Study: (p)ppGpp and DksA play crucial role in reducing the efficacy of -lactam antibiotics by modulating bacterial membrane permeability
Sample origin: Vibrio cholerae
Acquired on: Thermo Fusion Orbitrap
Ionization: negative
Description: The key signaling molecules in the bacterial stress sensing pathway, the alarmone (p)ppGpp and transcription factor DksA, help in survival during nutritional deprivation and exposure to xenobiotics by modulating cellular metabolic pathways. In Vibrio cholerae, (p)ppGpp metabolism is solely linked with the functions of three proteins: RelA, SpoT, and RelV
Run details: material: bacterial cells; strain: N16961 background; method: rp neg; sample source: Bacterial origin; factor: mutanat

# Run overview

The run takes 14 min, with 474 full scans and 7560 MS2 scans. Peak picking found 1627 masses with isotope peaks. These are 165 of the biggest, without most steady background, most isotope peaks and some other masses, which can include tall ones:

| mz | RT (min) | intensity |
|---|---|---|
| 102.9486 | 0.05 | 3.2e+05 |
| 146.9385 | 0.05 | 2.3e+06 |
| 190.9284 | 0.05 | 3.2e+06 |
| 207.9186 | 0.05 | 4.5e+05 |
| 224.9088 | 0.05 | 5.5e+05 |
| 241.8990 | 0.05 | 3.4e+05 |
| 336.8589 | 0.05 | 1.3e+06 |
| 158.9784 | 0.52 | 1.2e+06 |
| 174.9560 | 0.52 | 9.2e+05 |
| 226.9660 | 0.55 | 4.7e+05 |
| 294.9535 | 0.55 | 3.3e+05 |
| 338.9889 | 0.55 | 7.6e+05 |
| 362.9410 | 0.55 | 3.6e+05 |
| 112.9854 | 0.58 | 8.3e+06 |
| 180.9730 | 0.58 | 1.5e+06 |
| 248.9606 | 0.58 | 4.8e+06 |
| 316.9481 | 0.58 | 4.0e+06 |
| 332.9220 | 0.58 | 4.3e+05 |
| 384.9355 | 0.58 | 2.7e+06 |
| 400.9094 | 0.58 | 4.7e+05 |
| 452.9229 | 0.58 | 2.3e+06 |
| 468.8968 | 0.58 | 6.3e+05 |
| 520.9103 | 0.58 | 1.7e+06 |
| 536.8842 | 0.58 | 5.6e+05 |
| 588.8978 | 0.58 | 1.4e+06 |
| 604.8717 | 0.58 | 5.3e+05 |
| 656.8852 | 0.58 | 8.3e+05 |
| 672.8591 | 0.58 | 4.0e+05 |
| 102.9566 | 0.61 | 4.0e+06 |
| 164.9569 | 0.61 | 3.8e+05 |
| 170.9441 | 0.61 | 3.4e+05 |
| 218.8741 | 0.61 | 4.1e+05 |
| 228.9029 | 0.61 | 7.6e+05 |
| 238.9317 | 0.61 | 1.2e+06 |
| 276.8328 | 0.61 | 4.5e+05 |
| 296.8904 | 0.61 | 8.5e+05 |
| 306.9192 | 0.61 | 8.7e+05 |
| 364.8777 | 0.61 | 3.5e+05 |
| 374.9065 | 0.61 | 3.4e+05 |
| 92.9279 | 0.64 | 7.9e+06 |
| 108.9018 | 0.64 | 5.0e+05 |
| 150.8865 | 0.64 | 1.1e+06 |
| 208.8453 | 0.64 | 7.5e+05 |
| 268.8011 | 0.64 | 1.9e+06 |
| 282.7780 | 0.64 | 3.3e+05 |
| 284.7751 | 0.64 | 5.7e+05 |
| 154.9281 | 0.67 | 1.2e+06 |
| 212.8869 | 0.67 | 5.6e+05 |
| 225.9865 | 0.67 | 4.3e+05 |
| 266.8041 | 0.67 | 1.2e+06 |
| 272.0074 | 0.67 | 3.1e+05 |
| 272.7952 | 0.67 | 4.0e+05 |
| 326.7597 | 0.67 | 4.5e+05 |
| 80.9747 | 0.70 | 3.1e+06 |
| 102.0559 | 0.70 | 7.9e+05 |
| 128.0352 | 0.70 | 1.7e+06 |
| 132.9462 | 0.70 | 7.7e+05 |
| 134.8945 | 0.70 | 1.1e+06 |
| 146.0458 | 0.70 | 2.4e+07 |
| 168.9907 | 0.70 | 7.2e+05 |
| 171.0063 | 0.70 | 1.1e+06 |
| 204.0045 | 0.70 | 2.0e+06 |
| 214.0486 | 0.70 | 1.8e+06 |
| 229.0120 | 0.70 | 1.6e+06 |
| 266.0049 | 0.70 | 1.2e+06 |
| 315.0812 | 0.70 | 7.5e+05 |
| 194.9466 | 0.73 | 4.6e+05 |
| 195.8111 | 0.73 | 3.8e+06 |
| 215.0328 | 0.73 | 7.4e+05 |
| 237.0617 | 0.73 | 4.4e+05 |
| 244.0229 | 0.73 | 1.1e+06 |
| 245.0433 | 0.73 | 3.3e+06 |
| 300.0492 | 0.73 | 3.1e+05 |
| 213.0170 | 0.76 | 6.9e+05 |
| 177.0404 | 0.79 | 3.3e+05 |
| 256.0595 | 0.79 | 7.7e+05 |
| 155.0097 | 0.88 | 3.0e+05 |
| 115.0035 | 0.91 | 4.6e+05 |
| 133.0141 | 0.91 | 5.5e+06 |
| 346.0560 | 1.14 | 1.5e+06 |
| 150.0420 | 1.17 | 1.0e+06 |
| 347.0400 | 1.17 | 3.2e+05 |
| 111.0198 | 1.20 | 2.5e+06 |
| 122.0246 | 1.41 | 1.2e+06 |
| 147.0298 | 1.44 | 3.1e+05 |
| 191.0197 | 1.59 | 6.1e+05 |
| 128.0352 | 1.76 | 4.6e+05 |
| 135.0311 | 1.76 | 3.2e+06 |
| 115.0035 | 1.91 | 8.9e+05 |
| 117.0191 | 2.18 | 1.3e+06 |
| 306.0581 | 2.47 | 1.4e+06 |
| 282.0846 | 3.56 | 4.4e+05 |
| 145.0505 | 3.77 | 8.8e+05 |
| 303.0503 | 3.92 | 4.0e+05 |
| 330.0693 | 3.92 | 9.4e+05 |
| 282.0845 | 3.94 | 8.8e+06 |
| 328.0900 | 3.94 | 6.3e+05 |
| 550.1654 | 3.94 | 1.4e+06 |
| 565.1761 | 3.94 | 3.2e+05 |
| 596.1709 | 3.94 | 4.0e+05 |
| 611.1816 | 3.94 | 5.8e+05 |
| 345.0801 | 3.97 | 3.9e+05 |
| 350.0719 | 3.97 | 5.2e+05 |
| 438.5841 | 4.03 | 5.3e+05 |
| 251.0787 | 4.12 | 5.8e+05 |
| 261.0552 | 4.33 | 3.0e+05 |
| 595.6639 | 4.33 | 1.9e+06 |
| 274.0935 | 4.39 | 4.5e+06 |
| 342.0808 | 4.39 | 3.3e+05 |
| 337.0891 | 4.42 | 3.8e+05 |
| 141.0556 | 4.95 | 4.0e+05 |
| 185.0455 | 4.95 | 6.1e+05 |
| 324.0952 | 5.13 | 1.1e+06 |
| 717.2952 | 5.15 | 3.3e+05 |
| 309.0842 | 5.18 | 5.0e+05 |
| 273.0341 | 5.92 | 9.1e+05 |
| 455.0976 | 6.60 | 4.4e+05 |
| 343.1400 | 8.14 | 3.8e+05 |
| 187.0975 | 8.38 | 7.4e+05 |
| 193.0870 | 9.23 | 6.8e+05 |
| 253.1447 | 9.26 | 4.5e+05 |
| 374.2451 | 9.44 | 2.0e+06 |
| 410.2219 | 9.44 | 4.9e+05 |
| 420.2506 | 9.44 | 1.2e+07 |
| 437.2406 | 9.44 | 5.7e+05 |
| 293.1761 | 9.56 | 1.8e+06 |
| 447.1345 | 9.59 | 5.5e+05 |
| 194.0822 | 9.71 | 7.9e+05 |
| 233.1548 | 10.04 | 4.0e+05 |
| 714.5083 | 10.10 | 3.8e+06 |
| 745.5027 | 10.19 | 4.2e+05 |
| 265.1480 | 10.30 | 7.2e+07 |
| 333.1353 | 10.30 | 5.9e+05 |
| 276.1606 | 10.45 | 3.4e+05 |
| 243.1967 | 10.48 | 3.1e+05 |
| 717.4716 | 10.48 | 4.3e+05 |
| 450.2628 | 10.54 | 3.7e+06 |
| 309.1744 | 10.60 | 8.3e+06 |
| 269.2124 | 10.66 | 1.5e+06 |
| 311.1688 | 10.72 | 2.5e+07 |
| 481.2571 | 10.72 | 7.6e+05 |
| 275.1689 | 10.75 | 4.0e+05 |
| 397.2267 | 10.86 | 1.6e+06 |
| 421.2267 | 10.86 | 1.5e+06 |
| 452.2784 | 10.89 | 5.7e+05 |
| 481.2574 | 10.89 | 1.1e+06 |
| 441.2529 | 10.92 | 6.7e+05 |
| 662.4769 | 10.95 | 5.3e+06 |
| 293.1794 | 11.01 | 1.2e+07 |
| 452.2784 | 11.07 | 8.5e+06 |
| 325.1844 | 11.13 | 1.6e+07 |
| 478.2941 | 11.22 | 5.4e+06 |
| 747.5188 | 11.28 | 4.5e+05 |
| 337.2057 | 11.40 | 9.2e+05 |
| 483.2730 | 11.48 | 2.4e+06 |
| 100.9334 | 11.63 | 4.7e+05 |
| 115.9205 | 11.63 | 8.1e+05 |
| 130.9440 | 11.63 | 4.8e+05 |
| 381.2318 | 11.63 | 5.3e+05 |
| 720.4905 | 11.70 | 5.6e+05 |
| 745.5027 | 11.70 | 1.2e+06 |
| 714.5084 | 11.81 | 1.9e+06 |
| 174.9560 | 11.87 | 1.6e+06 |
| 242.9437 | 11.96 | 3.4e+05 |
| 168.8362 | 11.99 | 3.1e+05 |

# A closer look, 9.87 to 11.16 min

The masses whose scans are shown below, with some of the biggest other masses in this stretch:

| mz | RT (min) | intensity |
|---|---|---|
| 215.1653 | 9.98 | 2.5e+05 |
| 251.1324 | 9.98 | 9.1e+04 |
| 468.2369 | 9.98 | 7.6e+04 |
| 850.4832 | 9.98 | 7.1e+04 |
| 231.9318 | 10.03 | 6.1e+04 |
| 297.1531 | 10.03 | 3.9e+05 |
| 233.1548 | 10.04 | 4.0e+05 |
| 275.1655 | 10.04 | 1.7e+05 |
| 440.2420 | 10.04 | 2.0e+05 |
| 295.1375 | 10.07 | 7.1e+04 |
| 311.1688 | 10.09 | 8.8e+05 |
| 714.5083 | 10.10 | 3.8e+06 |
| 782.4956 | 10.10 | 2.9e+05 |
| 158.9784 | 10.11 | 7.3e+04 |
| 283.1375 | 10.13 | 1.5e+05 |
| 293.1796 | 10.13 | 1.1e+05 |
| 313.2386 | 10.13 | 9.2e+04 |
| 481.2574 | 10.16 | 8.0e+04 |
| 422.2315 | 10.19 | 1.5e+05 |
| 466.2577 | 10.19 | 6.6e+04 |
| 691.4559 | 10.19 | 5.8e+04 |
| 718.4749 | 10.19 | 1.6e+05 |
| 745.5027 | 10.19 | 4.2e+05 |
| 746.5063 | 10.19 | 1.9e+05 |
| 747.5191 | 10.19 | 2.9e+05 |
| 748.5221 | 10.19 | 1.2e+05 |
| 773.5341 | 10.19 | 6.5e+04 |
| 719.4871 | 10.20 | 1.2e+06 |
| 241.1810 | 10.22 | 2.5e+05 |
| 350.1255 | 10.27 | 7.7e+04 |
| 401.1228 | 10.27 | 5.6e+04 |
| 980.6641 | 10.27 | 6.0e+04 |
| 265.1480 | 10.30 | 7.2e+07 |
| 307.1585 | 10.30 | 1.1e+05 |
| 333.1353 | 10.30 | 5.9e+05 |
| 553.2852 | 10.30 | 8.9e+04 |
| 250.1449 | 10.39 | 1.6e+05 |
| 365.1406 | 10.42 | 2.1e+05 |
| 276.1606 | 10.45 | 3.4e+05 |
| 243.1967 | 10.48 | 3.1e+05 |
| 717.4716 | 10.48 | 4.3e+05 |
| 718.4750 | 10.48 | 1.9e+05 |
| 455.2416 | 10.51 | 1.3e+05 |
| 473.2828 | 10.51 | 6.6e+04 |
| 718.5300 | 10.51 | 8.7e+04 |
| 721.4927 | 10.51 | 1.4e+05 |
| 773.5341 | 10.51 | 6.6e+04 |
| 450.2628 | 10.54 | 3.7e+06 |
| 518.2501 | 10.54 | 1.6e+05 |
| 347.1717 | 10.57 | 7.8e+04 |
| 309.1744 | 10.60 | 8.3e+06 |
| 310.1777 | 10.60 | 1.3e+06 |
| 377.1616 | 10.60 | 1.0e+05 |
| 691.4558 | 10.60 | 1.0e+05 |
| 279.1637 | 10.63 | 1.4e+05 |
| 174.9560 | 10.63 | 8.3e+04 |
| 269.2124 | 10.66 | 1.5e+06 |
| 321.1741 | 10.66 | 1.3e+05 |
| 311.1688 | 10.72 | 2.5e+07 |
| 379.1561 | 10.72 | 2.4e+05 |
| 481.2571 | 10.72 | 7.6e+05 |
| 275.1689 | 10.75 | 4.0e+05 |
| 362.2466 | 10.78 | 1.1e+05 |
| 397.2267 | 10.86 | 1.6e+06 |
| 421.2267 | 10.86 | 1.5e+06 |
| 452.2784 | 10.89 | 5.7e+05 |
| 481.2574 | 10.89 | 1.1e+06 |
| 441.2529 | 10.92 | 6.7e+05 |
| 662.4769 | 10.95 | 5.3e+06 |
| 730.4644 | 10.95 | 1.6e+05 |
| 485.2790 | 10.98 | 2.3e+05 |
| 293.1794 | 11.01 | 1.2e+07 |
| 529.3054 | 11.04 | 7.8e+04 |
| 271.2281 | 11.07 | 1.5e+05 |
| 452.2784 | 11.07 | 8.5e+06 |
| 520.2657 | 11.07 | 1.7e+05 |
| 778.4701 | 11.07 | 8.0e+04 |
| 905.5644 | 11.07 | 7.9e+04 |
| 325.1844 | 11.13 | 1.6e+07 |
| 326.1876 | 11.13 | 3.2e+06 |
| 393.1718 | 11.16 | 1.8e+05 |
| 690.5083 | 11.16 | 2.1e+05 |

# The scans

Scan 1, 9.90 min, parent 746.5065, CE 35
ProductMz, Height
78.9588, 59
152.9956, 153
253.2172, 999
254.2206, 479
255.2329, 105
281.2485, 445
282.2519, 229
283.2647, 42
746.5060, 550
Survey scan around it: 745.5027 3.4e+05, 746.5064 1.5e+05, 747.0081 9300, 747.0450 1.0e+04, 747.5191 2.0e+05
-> Best ion formula, uncertain: C40H74O10P-.

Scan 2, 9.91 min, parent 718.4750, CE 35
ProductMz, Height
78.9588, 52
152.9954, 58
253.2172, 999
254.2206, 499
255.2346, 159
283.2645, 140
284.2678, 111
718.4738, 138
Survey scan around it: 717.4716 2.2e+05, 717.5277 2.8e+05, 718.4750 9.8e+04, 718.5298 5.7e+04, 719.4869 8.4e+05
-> Best ion formula, uncertain: C38H70O10P-.

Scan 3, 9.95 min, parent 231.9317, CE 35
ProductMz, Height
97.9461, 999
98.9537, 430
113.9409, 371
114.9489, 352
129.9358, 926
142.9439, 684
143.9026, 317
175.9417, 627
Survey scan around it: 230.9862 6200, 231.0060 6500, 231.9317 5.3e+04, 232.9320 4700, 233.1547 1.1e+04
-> Likely inorganic or metal-containing ion.

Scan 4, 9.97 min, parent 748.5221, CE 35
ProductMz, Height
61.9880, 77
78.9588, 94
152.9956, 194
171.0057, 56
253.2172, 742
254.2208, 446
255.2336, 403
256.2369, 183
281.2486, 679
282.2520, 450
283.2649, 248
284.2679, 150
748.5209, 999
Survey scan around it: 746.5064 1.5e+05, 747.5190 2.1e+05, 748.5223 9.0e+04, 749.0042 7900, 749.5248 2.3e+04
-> Composition C40H76O10P-; not identified further. Class: Glycerophospholipids. What was isolated is the M+1 isotope of that ion.

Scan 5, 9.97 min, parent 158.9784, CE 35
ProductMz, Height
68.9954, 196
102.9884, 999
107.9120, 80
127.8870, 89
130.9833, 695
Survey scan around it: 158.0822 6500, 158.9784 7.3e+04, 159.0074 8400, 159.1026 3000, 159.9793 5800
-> Likely magnesium adduct ion: MgC3H3O6-. A better scan would help confirm this.

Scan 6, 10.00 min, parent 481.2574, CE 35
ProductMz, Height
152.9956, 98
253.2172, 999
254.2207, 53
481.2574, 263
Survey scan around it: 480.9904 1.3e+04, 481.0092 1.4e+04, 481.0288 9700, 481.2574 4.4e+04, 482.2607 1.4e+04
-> Lipid: LPG 16:1 (C22H43O9P, [M-H]-). The chain is known only by its carbons and double bonds.
Peak assignments: 152.9956 = C3H6O5P- | 253.2172 = C16H29O2- | 481.2574 = C22H42O9P- (precursor)

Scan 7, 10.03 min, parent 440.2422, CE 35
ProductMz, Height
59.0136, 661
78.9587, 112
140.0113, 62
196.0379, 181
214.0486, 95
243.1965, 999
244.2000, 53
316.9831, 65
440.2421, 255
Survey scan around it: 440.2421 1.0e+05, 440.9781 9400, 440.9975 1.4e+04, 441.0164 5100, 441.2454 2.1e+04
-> Best ion formula, uncertain: C19H39NO8P-.
Peak assignments: 59.0136 = C2H3O2- | 78.9587 = O3P- | 140.0113 = C2H7NO4P- | 196.0379 = C5H11NO5P- | 214.0486 = C5H13NO6P- | 243.1965 = C14H27O3- (C5H12NO5P lost) | 440.2421 = C19H39NO8P- (precursor)

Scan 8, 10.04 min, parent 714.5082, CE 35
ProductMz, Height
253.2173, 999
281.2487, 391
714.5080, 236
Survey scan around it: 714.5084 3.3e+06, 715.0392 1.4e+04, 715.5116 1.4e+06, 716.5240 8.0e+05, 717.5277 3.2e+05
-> Lipid: PE 16:1_18:1 (C39H74NO8P, [M-H]-).
Peak assignments: 253.2173 = C16H29O2- | 281.2487 = C18H33O2- | 714.5080 = C39H73NO8P- (precursor)

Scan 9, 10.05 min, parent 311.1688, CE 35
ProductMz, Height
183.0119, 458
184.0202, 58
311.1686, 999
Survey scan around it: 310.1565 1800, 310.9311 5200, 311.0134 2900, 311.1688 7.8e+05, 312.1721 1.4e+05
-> C17H27O3S-; most likely C17H28O3S as [M-H]-. No structure assigned. Class: Benzene and substituted derivatives.
Peak assignments: 183.0119 = C8H7O3S- (C9H20 lost) | 184.0202 = C8H8O3S-• | 311.1686 = C17H27O3S- (precursor)
Chance of each structure for C17H28O3S [M-H]-: 4-undecan-3-ylbenzenesulfonic acid, CCCCCCCCC(CC)c1ccc(S(=O)(=O)O)cc1: 0.13 | 4-undecan-6-ylbenzenesulfonic acid, CCCCCC(CCCCC)c1ccc(S(=O)(=O)O)cc1: 0.11 | C11-LAS, CCCCCCC(CCCC)c1ccc(S(=O)(=O)O)cc1: 0.07 | 4-undecan-2-ylbenzenesulfonic acid, CCCCCCCCCC(C)c1ccc(S(=O)(=O)O)cc1: 0.07 | something else: 0.62

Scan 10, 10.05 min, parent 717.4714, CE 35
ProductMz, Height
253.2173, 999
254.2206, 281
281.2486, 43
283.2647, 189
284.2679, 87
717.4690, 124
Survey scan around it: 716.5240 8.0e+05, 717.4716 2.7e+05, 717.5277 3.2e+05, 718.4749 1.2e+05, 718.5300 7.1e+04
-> C38H70O10P-; most likely C38H71O10P as [M-H]-. No structure assigned. Class: Glycerophospholipids.
Peak assignments: 253.2173 = C16H29O2- | 281.2486 = C18H33O2- | 283.2647 = C18H35O2- | 717.4690 = C38H70O10P- (precursor)

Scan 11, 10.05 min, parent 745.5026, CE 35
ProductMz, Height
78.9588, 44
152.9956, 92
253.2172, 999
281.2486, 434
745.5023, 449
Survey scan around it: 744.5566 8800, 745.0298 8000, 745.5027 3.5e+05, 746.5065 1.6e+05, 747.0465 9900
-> Fragments are those of a phosphatidylglycerol (or its isomer BMP). Mass fits PG 16:1_18:1, C40H75O10P, as [M-H]-.
Peak assignments: 78.9588 = O3P- | 152.9956 = C3H6O5P- | 253.2172 = C16H29O2- | 281.2486 = C18H33O2- | 745.5023 = C40H74O10P- (precursor)

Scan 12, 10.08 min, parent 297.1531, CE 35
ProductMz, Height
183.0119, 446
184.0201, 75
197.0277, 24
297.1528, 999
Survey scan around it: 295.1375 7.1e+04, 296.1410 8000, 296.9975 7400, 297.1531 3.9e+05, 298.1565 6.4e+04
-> C16H25O3S-; most likely C16H26O3S as [M-H]-. No structure assigned. Class: Benzene and substituted derivatives.
Peak assignments: 183.0119 = C8H7O3S- (C8H18 lost) | 184.0201 = C8H8O3S-• | 197.0277 = C9H9O3S- (C7H16 lost) | 297.1528 = C16H25O3S- (precursor)
Chance of each structure for C16H26O3S [M-H]-: 4-decan-3-ylbenzenesulfonic acid, CCCCCCCC(CC)c1ccc(S(=O)(=O)O)cc1: 0.19 | 4-decan-2-ylbenzenesulfonic acid, CCCCCCCCC(C)c1ccc(S(=O)(=O)O)cc1: 0.07 | 4-decylbenzenesulfonic acid, CCCCCCCCCCc1ccc(S(=O)(=O)O)cc1: 0.05 | 4-decan-5-ylbenzenesulfonic acid, CCCCCC(CCCC)c1ccc(S(=O)(=O)O)cc1: 0.04 | C10-LAS, CCCCCCC(CCC)c1ccc(S(=O)(=O)O)cc1: 0.04 | something else: 0.61

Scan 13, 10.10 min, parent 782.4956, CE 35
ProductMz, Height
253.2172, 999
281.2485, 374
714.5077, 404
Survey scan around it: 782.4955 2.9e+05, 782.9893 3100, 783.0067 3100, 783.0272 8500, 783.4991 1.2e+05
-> Appears at about the same time as scan 8, and together they fit one molecule, C39H74NO8P, as [M-H]- there and [M-H+HCOONa]- here. [M-H+HCOONa]- of PE 34:2, C39H74NO8P. This ion alone may not settle the call.
Peak assignments: 253.2172 = C16H29O2- | 281.2485 = C18H33O2- | 714.5077 = C39H73NO8P- (CHNaO2 lost)

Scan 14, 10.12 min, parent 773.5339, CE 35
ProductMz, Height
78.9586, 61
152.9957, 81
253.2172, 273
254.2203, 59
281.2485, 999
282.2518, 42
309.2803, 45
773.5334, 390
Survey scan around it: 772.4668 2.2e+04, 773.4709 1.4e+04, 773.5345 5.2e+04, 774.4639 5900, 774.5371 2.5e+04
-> Level 3: PG 18:1_18:1 | C42H79O10P | [M-H]-. Chain lengths come from the fragments; sn-positions and double-bond positions are open.
Peak assignments: 78.9586 = O3P- | 152.9957 = C3H6O5P- | 253.2172 = C16H29O2- | 281.2485 = C18H33O2- | 309.2803 = C20H37O2- | 773.5334 = C42H78O10P- (precursor)

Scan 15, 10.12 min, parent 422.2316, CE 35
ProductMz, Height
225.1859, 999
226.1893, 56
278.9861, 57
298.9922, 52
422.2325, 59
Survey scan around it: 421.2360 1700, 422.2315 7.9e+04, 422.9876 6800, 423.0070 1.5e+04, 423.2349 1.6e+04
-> [M-H]- of LPE 14:1, C19H38NO7P (rule-based lipid annotation).
Peak assignments: 225.1859 = C14H25O2- (C5H12NO5P lost) | 422.2325 = C19H37NO7P- (precursor)

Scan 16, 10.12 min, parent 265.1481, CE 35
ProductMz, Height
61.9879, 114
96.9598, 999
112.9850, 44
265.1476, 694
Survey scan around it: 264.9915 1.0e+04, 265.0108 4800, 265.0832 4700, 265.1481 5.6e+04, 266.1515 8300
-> Composition C12H25O4S-; not identified further. Class: Organic sulfuric acids and derivatives.
Peak assignments: 96.9598 = HO4S- (C12H24 lost) | 265.1476 = C12H25O4S- (precursor)

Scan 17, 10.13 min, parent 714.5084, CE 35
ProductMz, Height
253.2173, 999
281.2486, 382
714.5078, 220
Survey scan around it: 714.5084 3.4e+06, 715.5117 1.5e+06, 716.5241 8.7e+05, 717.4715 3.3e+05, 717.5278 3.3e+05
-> [M-H]- of PE 16:1_18:1, C39H74NO8P (rule-based lipid annotation). Chain lengths come from the fragments; sn-positions and double-bond positions are open.
Peak assignments: 253.2173 = C16H29O2- | 281.2486 = C18H33O2- | 714.5078 = C39H73NO8P- (precursor)

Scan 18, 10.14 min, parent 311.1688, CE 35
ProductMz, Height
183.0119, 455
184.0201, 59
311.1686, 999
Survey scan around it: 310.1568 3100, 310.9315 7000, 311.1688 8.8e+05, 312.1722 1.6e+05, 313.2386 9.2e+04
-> C17H27O3S-; most likely C17H28O3S as [M-H]-. No structure assigned.
Peak assignments: 183.0119 = C8H7O3S- (C9H20 lost) | 184.0201 = C8H8O3S-• | 311.1686 = C17H27O3S- (precursor)
Chance of each structure for C17H28O3S [M-H]-: 4-undecan-3-ylbenzenesulfonic acid, CCCCCCCCC(CC)c1ccc(S(=O)(=O)O)cc1: 0.13 | 4-undecan-6-ylbenzenesulfonic acid, CCCCCC(CCCCC)c1ccc(S(=O)(=O)O)cc1: 0.11 | C11-LAS, CCCCCCC(CCCC)c1ccc(S(=O)(=O)O)cc1: 0.07 | 4-undecan-2-ylbenzenesulfonic acid, CCCCCCCCCC(C)c1ccc(S(=O)(=O)O)cc1: 0.07 | something else: 0.62

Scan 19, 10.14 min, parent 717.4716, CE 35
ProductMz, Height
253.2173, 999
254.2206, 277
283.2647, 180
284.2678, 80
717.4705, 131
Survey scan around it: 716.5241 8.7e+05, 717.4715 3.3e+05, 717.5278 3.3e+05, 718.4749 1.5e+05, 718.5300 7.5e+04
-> C38H70O10P-; most likely C38H71O10P as [M-H]-. No structure assigned. Class: Glycerophospholipids.
Peak assignments: 253.2173 = C16H29O2- | 283.2647 = C18H35O2- | 717.4705 = C38H70O10P- (precursor)

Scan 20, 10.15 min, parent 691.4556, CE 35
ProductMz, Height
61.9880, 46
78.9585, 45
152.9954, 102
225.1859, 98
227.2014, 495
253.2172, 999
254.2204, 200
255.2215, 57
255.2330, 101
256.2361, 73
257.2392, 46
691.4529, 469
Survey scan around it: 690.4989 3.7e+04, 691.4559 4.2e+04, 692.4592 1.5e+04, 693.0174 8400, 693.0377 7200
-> Fragments are those of a phosphatidylglycerol (or its isomer BMP). Mass fits PG 14:0_16:1, C36H69O10P, as [M-H]-. Double-bond positions are not determined.
Peak assignments: 78.9585 = O3P- | 152.9954 = C3H6O5P- | 225.1859 = C14H25O2- | 227.2014 = C14H27O2- | 253.2172 = C16H29O2- | 255.2330 = C16H31O2- | 691.4529 = C36H68O10P- (precursor)

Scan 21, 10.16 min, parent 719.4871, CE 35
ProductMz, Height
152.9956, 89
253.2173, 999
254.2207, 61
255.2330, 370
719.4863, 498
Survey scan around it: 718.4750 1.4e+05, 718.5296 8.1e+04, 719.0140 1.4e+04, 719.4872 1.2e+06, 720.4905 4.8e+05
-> [M-H]- of PG 16:0_16:1, C38H73O10P (rule-based lipid annotation). Double-bond positions are not determined.
Peak assignments: 152.9956 = C3H6O5P- | 253.2173 = C16H29O2- | 255.2330 = C16H31O2- | 719.4863 = C38H72O10P- (precursor)

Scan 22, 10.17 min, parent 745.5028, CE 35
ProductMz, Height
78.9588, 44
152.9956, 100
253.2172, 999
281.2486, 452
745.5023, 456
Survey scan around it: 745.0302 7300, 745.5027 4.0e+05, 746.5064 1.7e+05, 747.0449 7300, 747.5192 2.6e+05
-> Fragments are those of a phosphatidylglycerol (or its isomer BMP). Mass fits PG 16:1_18:1, C40H75O10P, as [M-H]-. Chain lengths come from the fragments; sn-positions and double-bond positions are open.
Peak assignments: 78.9588 = O3P- | 152.9956 = C3H6O5P- | 253.2172 = C16H29O2- | 281.2486 = C18H33O2- | 745.5023 = C40H74O10P- (precursor)

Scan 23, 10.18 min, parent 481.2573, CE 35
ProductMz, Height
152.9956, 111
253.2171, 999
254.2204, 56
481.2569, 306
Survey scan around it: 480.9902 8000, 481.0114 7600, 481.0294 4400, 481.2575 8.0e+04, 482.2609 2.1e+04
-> lysophosphatidylglycerol; LPG 16:1; C22H43O9P; [M-H]-. Double-bond position and branching are not determined.
Peak assignments: 152.9956 = C3H6O5P- | 253.2171 = C16H29O2- | 481.2569 = C22H42O9P- (precursor)

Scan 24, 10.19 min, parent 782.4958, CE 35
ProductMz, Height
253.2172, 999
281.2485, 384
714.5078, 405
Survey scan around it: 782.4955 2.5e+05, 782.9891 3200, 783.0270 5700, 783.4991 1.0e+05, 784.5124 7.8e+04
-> Comes out with scan 8, and together they fit one molecule, C39H74NO8P, as [M-H]- there and [M-H+HCOONa]- here. [M-H+HCOONa]- of PE 34:2, C39H74NO8P. This ion alone may not settle the call.
Peak assignments: 253.2172 = C16H29O2- | 281.2485 = C18H33O2- | 714.5078 = C39H73NO8P- (CHNaO2 lost)

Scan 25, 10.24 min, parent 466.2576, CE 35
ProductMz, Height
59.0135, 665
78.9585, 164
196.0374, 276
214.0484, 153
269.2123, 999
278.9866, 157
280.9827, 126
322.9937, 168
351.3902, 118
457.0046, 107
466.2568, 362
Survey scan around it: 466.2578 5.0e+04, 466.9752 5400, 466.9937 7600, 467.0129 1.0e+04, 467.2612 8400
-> Composition C21H41NO8P-; not identified further. Class: Glycerophospholipids.
Peak assignments: 59.0135 = C2H3O2- | 78.9585 = O3P- | 196.0374 = C5H11NO5P- | 214.0484 = C5H13NO6P- | 269.2123 = C16H29O3- (C5H12NO5P lost) | 466.2568 = C21H41NO8P- (precursor)

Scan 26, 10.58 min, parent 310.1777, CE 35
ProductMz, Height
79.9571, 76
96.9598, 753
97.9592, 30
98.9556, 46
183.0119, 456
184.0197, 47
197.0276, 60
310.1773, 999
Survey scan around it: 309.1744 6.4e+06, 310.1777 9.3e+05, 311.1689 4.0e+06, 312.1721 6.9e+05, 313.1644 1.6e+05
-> Likely C12-ae1s (tentative), CCCCCCCCCCCCOCCOS(=O)(=O)O or a close isomer (C14H30O5S, [M-H]-). What was isolated is the M+1 isotope of that ion.

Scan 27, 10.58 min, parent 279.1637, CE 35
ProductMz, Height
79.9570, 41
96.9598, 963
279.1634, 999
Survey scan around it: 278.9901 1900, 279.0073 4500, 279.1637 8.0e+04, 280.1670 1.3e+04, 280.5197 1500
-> C13H27O4S-; most likely C13H28O4S as [M-H]-. No structure assigned. Class: Organic sulfuric acids and derivatives.
Peak assignments: 96.9598 = HO4S- (C13H26 lost) | 279.1634 = C13H27O4S- (precursor)
Chance of each structure for C13H28O4S [M-H]-: tridecyl hydrogen sulfate, CCCCCCCCCCCCCOS(=O)(=O)O: 0.13 | tridecan-7-yl hydrogen sulfate, CCCCCCC(CCCCCC)OS(=O)(=O)O: 0.03 | 10-methyldodecyl hydrogen sulfate, CCC(C)CCCCCCCCCOS(=O)(=O)O: 0.03 | something else: 0.81

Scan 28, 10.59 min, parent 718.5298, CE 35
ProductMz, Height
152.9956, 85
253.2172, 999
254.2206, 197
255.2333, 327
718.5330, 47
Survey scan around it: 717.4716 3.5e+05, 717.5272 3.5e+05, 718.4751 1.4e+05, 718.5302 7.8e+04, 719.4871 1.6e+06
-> Probably PE 34:1, C39H76NO8P, as [M-H]-. What was isolated is the M+2 isotope of that ion. The spectrum may be mixed.

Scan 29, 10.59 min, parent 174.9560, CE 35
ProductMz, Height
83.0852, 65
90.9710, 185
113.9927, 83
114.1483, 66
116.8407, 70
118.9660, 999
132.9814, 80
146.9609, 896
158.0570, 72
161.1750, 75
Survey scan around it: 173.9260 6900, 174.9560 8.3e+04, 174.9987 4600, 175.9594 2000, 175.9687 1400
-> Likely calcium adduct ion: CaC3H3O6-.

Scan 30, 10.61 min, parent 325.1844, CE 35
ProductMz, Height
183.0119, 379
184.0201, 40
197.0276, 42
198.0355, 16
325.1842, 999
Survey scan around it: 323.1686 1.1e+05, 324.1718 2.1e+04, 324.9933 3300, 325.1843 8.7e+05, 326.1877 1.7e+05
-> [M-H]- of C18H30O3S; a weak lead is 4-dodecan-6-ylbenzenesulfonic acid, CCCCCCC(CCCCC)c1ccc(S(=O)(=O)O)cc1 or something close to it. Class: Benzene and substituted derivatives.
Peak assignments: 183.0119 = C8H7O3S- (C10H22 lost) | 184.0201 = C8H8O3S-• | 197.0276 = C9H9O3S- (C9H20 lost) | 325.1842 = C18H29O3S- (precursor)

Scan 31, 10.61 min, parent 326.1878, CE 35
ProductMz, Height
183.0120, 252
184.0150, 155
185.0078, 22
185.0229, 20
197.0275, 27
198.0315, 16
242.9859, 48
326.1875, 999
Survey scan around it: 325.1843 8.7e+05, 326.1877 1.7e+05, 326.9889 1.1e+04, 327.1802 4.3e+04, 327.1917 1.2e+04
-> C18H29O3S-; most likely C18H30O3S as [M-H]-. No structure assigned. Class: Benzene and substituted derivatives. What was isolated is the M+1 isotope of that ion.

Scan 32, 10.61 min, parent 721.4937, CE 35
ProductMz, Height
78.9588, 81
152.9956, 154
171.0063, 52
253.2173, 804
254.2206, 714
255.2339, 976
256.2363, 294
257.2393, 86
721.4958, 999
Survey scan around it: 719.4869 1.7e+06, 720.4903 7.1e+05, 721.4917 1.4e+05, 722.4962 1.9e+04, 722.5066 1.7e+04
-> Composition C38H72O10P-; not identified further. What was isolated is the M+2 isotope of that ion.

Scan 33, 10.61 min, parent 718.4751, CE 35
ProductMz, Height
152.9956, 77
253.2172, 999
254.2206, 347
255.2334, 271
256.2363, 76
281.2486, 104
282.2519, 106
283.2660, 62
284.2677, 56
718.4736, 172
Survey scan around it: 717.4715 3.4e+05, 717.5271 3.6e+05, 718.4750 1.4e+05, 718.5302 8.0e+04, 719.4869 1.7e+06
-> Best ion formula, uncertain: C38H70O10P-.

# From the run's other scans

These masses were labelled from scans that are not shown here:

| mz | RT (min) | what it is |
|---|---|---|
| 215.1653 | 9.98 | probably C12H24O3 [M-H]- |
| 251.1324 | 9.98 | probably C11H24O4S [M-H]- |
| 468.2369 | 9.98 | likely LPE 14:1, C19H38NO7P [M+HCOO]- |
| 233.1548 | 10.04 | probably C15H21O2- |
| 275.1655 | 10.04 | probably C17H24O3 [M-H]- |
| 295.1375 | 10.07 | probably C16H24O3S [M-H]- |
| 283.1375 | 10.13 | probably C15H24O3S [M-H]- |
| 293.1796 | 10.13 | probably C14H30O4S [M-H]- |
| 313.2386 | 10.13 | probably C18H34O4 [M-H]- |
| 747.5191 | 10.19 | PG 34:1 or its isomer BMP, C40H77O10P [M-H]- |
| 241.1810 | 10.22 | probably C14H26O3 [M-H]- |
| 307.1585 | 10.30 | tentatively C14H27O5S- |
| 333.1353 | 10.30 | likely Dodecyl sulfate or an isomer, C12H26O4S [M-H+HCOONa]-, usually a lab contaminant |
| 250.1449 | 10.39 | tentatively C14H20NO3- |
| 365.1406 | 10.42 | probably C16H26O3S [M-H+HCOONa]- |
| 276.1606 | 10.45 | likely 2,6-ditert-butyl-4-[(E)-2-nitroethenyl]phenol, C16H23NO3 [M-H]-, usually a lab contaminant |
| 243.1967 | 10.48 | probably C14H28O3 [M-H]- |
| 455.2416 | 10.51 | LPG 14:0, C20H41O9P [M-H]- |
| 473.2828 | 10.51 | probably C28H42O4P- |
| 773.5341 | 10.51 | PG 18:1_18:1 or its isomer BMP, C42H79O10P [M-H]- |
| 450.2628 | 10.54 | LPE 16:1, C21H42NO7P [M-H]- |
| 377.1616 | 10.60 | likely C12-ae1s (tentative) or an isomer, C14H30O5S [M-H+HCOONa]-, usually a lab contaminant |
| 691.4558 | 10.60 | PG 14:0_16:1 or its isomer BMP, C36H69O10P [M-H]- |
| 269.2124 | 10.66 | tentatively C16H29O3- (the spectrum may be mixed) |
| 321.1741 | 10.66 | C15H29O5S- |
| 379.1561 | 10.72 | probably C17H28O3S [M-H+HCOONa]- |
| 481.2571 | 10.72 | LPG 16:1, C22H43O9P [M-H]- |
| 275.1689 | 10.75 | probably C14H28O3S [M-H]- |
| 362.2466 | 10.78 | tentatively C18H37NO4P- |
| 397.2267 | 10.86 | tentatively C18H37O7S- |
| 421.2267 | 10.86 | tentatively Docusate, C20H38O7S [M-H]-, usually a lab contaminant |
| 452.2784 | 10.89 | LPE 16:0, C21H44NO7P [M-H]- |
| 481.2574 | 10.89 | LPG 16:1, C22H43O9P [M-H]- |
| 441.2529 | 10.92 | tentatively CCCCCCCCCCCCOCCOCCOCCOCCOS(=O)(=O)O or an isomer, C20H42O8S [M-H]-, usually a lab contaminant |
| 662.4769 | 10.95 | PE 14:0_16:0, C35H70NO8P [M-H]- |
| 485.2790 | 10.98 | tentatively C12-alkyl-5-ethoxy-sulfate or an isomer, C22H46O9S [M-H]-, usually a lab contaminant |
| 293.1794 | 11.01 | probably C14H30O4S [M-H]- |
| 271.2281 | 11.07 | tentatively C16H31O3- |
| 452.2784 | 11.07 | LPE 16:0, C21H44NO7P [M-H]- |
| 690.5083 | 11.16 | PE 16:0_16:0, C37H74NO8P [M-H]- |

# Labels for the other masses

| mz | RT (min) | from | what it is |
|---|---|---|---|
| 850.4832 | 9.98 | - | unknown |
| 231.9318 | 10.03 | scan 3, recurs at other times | probably an inorganic or metal-containing ion (perhaps background, or a peak's tail) |
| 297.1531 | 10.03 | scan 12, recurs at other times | probably C16H26O3S [M-H]- (perhaps background, or a peak's tail) |
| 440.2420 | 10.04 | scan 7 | tentatively C19H39NO8P- |
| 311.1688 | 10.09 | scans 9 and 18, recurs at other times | probably C17H28O3S [M-H]- (perhaps background, or a peak's tail) |
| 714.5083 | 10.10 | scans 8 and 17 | PE 16:1_18:1, C39H74NO8P [M-H]- |
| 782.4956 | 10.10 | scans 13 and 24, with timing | probably [M-H+HCOONa]- of the molecule that gives 714.5083 (PE 16:1_18:1) |
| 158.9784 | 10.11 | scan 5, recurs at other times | probably a magnesium adduct ion (perhaps background, or a peak's tail) |
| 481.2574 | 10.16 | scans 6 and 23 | LPG 16:1, C22H43O9P [M-H]- |
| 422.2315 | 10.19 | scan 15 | LPE 14:1, C19H38NO7P [M-H]- |
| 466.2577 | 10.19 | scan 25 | C21H41NO8P- |
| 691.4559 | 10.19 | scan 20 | PG 14:0_16:1 or its isomer BMP, C36H69O10P [M-H]- |
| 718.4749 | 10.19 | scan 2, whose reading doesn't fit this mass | unknown |
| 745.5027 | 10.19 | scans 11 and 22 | PG 16:1_18:1 or its isomer BMP, C40H75O10P [M-H]- |
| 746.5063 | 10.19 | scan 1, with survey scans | probably an isotope peak of 745.5027 |
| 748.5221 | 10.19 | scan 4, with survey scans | probably an isotope peak of 747.5191 |
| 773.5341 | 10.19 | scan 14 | PG 18:1_18:1 or its isomer BMP, C42H79O10P [M-H]- |
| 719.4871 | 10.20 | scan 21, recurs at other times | PG 16:0_16:1 or its isomer BMP, C38H73O10P [M-H]- (perhaps background, or a peak's tail) |
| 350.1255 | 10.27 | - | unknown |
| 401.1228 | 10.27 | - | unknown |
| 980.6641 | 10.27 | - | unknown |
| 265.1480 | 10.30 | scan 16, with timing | probably [M-H]- of the molecule that gives 333.1353 (likely Dodecyl sulfate or an isomer), usually a lab contaminant |
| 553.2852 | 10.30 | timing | probably [2M+Na-2H]- of the molecule that gives 333.1353 (likely Dodecyl sulfate or an isomer), usually a lab contaminant |
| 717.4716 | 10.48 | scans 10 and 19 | probably C38H71O10P [M-H]- |
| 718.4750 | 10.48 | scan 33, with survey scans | probably an isotope peak of 717.4716 |
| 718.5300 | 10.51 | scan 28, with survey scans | probably an isotope peak of 716.5239 |
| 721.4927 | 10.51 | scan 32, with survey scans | probably an isotope peak of 720.4904 |
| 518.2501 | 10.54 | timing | probably [M-H+HCOONa]- of the molecule that gives 450.2628 (LPE 16:1) |
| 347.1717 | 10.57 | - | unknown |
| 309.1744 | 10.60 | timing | probably [M-H]- of the molecule that gives 377.1616 (likely C12-ae1s (tentative) or an isomer), usually a lab contaminant |
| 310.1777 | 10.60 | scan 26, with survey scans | probably an isotope peak of 309.1744 |
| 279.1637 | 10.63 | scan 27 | probably C13H28O4S [M-H]- |
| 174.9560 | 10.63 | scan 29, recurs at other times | probably a calcium adduct ion (perhaps background, or a peak's tail) |
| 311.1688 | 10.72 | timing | probably [M-H]- of the molecule that gives 379.1561 (C17H28O3S) |
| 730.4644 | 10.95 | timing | probably [M-H+HCOONa]- of the molecule that gives 662.4769 (PE 14:0_16:0) |
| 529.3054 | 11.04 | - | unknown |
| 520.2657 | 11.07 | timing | probably [M-H+HCOONa]- of the molecule that gives 452.2784 (LPE 16:0) |
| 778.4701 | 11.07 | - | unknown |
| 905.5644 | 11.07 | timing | probably [2M-H]- of the molecule that gives 452.2784 (LPE 16:0) |
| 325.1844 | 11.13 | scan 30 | tentatively 4-dodecan-6-ylbenzenesulfonic acid or an isomer, C18H30O3S [M-H]-, usually a lab contaminant |
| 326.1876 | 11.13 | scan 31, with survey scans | probably an isotope peak of 325.1844 |
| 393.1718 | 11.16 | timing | probably [M-H+HCOONa]- of the molecule that gives 325.1844 (tentatively 4-dodecan-6-ylbenzenesulfonic acid or an isomer), usually a lab contaminant |

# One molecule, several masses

- At 10.10 min, 2 masses probably come from one molecule, PE 16:1_18:1 (C39H74NO8P): 714.5083 [M-H]- and 782.4956 [M-H+HCOONa]-.
- At 10.30 min, 3 masses probably come from one molecule, likely Dodecyl sulfate or an isomer (C12H26O4S), usually a lab contaminant: 333.1353 [M-H+HCOONa]-, 265.1480 [M-H]- and 553.2852 [2M+Na-2H]-.
- At 10.54 min, 2 masses probably come from one molecule, LPE 16:1 (C21H42NO7P): 450.2628 [M-H]- and 518.2501 [M-H+HCOONa]-.
- At 10.60 min, 2 masses probably come from one molecule, likely C12-ae1s (tentative) or an isomer (C14H30O5S), usually a lab contaminant: 377.1616 [M-H+HCOONa]- and 309.1744 [M-H]-.
- At 10.72 min, 2 masses probably come from one molecule, C17H28O3S: 379.1561 [M-H+HCOONa]- and 311.1688 [M-H]-.
- At 10.95 min, 2 masses probably come from one molecule, PE 14:0_16:0 (C35H70NO8P): 662.4769 [M-H]- and 730.4644 [M-H+HCOONa]-.
- At 11.07 min, 3 masses probably come from one molecule, LPE 16:0 (C21H44NO7P): 452.2784 [M-H]-, 520.2657 [M-H+HCOONa]- and 905.5644 [2M-H]-.
- At 11.13 min, 2 masses probably come from one molecule, tentatively 4-dodecan-6-ylbenzenesulfonic acid or an isomer (C18H30O3S), usually a lab contaminant: 325.1844 [M-H]- and 393.1718 [M-H+HCOONa]-.